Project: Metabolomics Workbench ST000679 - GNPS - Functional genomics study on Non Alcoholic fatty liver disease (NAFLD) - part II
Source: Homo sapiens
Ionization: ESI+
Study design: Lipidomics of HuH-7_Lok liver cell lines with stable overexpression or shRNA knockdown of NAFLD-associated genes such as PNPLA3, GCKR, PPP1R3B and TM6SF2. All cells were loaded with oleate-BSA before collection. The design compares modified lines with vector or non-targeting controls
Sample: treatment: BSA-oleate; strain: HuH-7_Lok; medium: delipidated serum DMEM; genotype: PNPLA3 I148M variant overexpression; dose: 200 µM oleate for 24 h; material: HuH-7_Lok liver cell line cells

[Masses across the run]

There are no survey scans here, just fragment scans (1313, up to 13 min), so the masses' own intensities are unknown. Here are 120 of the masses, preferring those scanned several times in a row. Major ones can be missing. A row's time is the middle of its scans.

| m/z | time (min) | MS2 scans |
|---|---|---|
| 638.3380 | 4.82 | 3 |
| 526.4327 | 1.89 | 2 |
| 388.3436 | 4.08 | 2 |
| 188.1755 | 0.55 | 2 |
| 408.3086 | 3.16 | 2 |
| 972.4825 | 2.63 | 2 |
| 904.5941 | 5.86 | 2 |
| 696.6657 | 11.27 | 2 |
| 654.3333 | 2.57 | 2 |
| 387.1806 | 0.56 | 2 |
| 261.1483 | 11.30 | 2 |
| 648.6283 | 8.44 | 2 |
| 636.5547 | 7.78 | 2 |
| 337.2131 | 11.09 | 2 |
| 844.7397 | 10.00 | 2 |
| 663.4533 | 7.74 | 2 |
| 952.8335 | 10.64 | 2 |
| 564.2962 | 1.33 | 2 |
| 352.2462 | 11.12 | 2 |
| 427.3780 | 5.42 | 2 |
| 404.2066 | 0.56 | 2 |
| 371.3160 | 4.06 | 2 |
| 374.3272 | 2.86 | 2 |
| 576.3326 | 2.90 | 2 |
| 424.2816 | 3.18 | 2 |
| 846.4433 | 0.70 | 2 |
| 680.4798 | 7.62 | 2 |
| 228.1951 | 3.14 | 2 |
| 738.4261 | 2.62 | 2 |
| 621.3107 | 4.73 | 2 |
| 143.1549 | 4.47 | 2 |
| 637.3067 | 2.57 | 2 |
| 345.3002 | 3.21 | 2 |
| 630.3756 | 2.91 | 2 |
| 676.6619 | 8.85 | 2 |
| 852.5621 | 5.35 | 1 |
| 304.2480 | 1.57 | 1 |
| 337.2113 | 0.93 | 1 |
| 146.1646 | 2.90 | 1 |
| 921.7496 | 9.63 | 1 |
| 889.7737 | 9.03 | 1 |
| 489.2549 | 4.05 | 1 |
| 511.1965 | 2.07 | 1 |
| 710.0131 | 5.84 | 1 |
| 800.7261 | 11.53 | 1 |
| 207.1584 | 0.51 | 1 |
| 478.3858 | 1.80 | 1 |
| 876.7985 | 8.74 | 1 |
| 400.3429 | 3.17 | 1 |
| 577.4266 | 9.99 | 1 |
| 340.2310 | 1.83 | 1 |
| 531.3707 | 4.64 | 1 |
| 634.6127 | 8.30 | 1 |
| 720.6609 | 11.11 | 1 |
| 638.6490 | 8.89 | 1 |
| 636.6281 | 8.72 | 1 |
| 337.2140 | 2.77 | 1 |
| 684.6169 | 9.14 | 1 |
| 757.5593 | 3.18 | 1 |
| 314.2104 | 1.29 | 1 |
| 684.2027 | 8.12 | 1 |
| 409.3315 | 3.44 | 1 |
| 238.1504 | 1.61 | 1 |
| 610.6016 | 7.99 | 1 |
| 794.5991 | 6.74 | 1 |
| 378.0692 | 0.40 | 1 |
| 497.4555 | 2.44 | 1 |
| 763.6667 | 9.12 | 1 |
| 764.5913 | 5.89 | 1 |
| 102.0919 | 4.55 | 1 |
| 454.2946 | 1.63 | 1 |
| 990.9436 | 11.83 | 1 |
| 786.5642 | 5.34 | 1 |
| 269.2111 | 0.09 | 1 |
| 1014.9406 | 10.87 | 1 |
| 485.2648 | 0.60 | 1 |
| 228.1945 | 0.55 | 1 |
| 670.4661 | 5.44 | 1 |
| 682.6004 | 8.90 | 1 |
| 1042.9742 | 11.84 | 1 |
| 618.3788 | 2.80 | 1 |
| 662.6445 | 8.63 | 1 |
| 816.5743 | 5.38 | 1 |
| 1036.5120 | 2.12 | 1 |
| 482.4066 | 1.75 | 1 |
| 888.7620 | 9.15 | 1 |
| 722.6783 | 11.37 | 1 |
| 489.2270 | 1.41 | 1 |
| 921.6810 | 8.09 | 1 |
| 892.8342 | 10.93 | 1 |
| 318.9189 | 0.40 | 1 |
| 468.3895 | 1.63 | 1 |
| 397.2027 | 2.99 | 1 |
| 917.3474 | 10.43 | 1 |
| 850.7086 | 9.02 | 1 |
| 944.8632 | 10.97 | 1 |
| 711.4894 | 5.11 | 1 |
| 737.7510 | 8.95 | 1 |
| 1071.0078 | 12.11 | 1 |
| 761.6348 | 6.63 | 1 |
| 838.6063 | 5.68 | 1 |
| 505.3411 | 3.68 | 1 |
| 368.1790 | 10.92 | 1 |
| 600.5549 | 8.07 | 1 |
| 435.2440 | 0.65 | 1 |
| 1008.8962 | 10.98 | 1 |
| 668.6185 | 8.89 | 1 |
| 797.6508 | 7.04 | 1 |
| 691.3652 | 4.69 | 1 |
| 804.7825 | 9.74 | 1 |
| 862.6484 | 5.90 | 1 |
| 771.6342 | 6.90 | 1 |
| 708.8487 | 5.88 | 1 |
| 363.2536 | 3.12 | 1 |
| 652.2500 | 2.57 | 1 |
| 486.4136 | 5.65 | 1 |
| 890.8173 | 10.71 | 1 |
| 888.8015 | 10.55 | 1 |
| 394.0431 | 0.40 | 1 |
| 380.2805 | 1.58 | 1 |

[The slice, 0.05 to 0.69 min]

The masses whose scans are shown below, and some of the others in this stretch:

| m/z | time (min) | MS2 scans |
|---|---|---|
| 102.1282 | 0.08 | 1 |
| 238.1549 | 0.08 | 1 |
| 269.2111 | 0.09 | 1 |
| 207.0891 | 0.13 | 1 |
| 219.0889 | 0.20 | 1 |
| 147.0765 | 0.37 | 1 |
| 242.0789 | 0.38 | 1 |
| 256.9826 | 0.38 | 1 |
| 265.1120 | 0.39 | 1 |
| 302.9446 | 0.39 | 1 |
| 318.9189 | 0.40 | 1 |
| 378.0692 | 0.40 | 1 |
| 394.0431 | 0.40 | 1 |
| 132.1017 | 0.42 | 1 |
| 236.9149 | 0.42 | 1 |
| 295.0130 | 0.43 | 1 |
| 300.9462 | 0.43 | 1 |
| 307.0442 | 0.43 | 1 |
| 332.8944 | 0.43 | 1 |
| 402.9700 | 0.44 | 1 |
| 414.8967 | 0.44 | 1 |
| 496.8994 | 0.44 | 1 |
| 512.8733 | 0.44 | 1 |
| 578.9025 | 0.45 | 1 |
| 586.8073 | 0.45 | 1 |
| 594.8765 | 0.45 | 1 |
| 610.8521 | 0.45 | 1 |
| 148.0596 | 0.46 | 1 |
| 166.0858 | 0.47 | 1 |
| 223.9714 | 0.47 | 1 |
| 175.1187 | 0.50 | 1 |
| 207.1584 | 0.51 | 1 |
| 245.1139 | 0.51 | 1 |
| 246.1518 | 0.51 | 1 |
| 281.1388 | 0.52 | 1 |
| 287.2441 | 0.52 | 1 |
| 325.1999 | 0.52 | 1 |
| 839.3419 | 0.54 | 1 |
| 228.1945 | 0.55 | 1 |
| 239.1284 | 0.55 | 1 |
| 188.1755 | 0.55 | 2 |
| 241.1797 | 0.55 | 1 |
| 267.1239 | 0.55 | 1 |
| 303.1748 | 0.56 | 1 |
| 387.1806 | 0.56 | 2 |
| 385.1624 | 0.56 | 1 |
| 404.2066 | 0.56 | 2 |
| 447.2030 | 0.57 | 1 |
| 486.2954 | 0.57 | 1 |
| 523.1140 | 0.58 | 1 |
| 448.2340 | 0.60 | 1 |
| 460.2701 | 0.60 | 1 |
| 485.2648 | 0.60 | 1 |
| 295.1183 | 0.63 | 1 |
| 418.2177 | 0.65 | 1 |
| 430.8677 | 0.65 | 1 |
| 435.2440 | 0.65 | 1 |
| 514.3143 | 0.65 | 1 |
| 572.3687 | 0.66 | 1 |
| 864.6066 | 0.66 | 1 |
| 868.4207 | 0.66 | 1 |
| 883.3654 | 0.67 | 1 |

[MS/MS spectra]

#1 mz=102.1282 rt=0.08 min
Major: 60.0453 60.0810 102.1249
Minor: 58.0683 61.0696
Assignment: Losses from the precursor: C3H6 to 60.0810. By mass alone: 60.0810 C3H10N+.

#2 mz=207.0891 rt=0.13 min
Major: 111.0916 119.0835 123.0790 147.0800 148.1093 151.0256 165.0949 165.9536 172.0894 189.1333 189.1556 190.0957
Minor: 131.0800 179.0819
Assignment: Losses from the precursor: C4H8 to 151.0256. By mass alone: 111.0916 C6H11N2+.

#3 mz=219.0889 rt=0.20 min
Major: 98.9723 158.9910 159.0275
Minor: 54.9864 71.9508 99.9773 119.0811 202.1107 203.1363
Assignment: Reads as metal adduct ion. This scan alone may not settle the call. Estimated probability 0.54.

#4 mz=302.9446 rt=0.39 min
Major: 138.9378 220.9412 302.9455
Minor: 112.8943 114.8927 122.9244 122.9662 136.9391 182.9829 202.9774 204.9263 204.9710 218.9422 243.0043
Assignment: Reads as inorganic or metal-containing ion. Estimated probability 0.80.

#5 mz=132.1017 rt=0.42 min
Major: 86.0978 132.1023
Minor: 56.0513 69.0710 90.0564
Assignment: Tentative composition C6H14NO2+. The call may need more than this one scan.

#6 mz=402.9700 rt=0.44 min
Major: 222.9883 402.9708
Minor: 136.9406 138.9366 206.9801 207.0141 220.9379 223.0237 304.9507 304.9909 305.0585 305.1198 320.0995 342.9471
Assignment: Losses from the precursor: C2H4O2 to 342.9471, H3PO4 to 304.9909.

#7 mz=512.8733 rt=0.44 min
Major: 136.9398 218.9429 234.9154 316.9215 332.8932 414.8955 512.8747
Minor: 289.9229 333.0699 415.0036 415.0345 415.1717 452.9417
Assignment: Reads as inorganic or metal-containing ion. Estimated probability 0.80.

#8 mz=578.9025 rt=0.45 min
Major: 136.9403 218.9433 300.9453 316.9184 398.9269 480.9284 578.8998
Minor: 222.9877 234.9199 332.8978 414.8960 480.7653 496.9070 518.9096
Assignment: Reads as inorganic or metal-containing ion. Estimated probability 0.80.

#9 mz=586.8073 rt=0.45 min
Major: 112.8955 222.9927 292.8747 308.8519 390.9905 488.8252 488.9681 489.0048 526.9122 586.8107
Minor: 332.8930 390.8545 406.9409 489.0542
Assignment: Reads as inorganic or metal-containing ion. This scan alone may not settle the call. Estimated probability 0.78.

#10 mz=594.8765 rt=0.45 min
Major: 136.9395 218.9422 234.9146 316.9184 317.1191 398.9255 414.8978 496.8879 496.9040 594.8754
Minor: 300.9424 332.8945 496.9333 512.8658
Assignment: Reads as inorganic or metal-containing ion. Estimated probability 0.80.

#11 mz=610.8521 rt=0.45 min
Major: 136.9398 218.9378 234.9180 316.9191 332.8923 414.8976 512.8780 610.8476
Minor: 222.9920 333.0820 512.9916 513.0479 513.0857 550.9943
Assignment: Reads as inorganic or metal-containing ion. Estimated probability 0.80.

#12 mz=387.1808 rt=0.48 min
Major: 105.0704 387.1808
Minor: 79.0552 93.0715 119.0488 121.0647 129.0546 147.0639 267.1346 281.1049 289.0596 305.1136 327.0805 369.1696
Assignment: Ion C22H27O6+, likely [M+H]+ of C22H26O6; structure open. Estimated probability 0.89.
Structure candidates for C22H26O6 [M+H]+, most likely first:
- 51% Cc1ccc(C2OC3COC(c4ccc(C)cc4)OC3C(C(O)CO)O2)cc1
- 5% Cc1ccc(C2OCC(C3OC(c4ccc(C)cc4)OC3C(O)CO)O2)cc1
- 4% Cc1ccc(C2OCC(C(O)C(O)C3COC(c4ccc(C)cc4)O3)O2)cc1
- 40% not listed
Annotated peaks:
- 105.0704 C8H9+
- 121.0647 C8H9O+
- 387.1808 C22H27O6+ precursor

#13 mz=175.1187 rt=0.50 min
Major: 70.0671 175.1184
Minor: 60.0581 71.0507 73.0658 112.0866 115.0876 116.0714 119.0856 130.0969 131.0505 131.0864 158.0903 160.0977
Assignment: Ion formula C6H15N4O2+; adduct and structure open. May be an in-source fragment.

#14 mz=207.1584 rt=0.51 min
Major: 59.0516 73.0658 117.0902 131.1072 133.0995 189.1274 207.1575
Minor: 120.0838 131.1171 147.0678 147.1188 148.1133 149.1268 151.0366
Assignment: Tentative composition C10H23O4+.

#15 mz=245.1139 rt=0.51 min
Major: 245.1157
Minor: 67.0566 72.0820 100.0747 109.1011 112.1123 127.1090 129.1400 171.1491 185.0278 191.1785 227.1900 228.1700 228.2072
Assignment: By mass alone: 112.1123 C7H14N+, 109.1011 C8H13+.

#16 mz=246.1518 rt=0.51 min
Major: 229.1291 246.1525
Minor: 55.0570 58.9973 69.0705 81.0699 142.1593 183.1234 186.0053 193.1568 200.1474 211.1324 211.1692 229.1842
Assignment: Tentative composition C12H24NO2S+.

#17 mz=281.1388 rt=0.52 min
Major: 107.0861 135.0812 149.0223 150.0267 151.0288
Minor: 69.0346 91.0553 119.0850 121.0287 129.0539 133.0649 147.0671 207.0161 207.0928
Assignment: Ion C15H21O5+, likely [M+H]+ of C15H20O5; structure open.

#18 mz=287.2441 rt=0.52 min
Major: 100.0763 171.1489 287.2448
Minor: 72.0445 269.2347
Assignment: [M+H]+ of C14H30N4O2, probably N1,N12-Diacetylspermine, CC(=O)NCCCNCCCCNCCCNC(C)=O. Estimated probability 0.72.
Structure candidates for C14H30N4O2 [M+H]+, most likely first:
- 72% N1,N12-Diacetylspermine, CC(=O)NCCCNCCCCNCCCNC(C)=O
- 28% not listed
Annotated peaks:
- 72.0445 C3H6NO+
- 100.0763 C5H10NO+ from *CCCNC(C)=O
- 171.1489 C9H19N2O+ from *CCCCNCCCNC(C)=O
- 269.2347 C14H29N4O+ (H2O lost)
- 287.2448 C14H31N4O2+ precursor

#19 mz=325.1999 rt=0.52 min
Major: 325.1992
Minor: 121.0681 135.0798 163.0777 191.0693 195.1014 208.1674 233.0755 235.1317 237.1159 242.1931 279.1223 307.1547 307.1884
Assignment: Appears at about the same time as scan 18, and together they fit one molecule, C14H30N4O2, as [M+H]+ there and [M+K]+ here. Without that clue: Losses from the precursor: H2O to 307.1884.

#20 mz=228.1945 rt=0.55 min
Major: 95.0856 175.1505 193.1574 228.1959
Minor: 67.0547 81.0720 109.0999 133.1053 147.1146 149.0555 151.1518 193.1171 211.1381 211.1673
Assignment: Tentative composition C13H26NO2+. The call may need more than this one scan.

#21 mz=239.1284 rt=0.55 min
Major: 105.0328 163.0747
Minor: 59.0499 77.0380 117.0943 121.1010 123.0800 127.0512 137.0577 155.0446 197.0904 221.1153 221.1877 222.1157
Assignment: Candidate ion formulas, none certain: C13H19O4+, score 0.93. If right, neutral C13H18O4, [M+H]+. Assuming C13H19O4+: fragments: 163.0747 C10H11O2+, 121.1010 C9H13+, 105.0328 C7H5O+, 77.0380 C6H5+, 59.0499 C3H7O+.

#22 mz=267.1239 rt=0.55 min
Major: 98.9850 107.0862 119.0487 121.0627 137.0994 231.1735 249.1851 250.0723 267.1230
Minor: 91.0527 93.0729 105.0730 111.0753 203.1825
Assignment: Tentative composition C14H19O5+. This scan alone may not settle the call.

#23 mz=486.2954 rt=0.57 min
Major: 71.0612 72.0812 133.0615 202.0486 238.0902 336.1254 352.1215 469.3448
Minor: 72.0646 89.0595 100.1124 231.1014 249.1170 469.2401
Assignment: By mass alone: 100.1124 C6H14N+, 89.0595 C4H9O2+, 72.0812 C4H10N+, 71.0612 C3H7N2+.

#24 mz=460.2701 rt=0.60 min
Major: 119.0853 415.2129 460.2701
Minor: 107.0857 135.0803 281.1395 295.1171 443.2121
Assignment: Tentative composition C26H38NO6+. Estimated probability 0.59.
Annotated peaks:
- 119.0853 C9H11+
- 135.0803 C9H11O+
- 281.1395 C15H21O5+
- 415.2129 C24H31O6+ (C2H7N lost)
- 460.2701 C26H38NO6+ precursor

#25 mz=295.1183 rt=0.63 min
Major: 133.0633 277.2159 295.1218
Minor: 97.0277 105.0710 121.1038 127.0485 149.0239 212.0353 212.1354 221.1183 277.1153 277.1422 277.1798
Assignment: Losses from the precursor: C2H2O3 to 221.1183. By mass alone: 105.0710 C8H9+.

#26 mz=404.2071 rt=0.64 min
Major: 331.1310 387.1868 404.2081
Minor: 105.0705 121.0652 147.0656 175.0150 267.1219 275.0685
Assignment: Elutes with scan 12, and together they fit one molecule, C22H26O6, as [M+H]+ there and [M+NH4]+ here. That would make the ion C22H30NO6+.

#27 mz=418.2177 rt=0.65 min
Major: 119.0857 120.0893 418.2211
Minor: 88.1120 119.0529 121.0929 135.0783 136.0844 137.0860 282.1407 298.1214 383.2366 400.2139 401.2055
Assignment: Candidate ion formulas, none certain: C18H32N3O8+, score 0.25; C22H32N3O3S+, score 0.09. By mass alone: 119.0857 C9H11+.

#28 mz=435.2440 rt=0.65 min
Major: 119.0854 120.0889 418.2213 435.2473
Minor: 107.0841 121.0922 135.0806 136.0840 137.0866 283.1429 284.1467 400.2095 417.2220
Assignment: Candidate ion formulas, none certain: C18H35N4O8+, score 0.28; C21H36N2NaO6+, score 0.14. By mass alone: 119.0854 C9H11+.

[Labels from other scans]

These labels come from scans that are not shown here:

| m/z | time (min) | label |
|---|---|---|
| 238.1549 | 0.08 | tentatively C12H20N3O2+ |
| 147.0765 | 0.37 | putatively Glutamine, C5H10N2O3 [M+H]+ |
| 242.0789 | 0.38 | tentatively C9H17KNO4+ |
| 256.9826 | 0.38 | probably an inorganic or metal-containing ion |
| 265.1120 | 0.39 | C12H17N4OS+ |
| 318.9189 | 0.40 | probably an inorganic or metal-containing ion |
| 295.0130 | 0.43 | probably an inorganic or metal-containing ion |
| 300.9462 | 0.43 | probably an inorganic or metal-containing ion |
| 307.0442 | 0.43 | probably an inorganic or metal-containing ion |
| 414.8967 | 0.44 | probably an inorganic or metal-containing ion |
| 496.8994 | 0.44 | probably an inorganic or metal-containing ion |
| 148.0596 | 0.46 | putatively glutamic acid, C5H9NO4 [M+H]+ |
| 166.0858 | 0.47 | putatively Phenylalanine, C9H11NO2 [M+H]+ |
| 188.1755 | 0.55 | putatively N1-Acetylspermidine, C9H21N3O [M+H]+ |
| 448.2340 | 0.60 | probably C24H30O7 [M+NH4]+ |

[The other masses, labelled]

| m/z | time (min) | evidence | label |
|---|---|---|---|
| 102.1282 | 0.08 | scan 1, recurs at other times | unknown (perhaps background, or a peak's tail) |
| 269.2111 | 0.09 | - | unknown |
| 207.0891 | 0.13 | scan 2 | unknown |
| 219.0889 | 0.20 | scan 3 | probably a metal adduct ion |
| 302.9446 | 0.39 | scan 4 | probably an inorganic or metal-containing ion |
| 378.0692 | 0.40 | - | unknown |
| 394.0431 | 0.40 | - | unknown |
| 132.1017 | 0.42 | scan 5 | tentatively C6H14NO2+ |
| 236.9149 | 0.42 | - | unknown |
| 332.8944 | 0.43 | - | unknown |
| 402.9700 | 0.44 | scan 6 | unknown |
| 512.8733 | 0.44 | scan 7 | probably an inorganic or metal-containing ion |
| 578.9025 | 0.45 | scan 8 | probably an inorganic or metal-containing ion |
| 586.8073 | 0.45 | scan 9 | probably an inorganic or metal-containing ion |
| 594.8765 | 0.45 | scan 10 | probably an inorganic or metal-containing ion |
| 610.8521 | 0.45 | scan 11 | probably an inorganic or metal-containing ion |
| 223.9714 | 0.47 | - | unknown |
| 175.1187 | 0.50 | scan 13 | probably C6H15N4O2+ |
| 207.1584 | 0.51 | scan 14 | tentatively C10H23O4+ |
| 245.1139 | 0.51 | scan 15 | unknown |
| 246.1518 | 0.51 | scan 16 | tentatively C12H24NO2S+ |
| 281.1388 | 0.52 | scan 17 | probably C15H20O5 [M+H]+ |
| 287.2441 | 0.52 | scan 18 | likely N1,N12-Diacetylspermine, C14H30N4O2 [M+H]+ |
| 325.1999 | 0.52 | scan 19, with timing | probably [M+K]+ of the molecule that gives 287.2441 (likely N1,N12-Diacetylspermine) |
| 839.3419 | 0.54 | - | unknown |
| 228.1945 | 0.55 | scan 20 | tentatively C13H26NO2+ |
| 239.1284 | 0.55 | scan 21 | unknown |
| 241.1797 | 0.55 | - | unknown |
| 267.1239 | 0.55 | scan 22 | tentatively C14H19O5+ |
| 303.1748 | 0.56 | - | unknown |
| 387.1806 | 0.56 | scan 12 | probably C22H26O6 [M+H]+ |
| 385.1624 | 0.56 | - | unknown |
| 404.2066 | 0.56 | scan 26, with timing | probably [M+NH4]+ of the molecule that gives 387.1806 (C22H26O6) |
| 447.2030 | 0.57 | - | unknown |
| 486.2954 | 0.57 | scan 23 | unknown |
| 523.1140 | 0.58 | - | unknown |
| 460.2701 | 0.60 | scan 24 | tentatively C26H38NO6+ |
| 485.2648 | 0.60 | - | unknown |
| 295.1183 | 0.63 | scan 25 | unknown |
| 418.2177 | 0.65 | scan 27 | unknown |
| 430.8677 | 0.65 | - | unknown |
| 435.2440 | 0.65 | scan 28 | unknown |
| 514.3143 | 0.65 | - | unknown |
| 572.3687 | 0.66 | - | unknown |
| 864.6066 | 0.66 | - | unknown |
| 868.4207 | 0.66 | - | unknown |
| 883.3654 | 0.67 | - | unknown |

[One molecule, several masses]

- At 0.52 min, 2 masses probably come from one molecule, likely N1,N12-Diacetylspermine (C14H30N4O2): 287.2441 [M+H]+ and 325.1999 [M+K]+.
- At 0.56 min, 2 masses probably come from one molecule, C22H26O6: 387.1806 [M+H]+ and 404.2066 [M+NH4]+.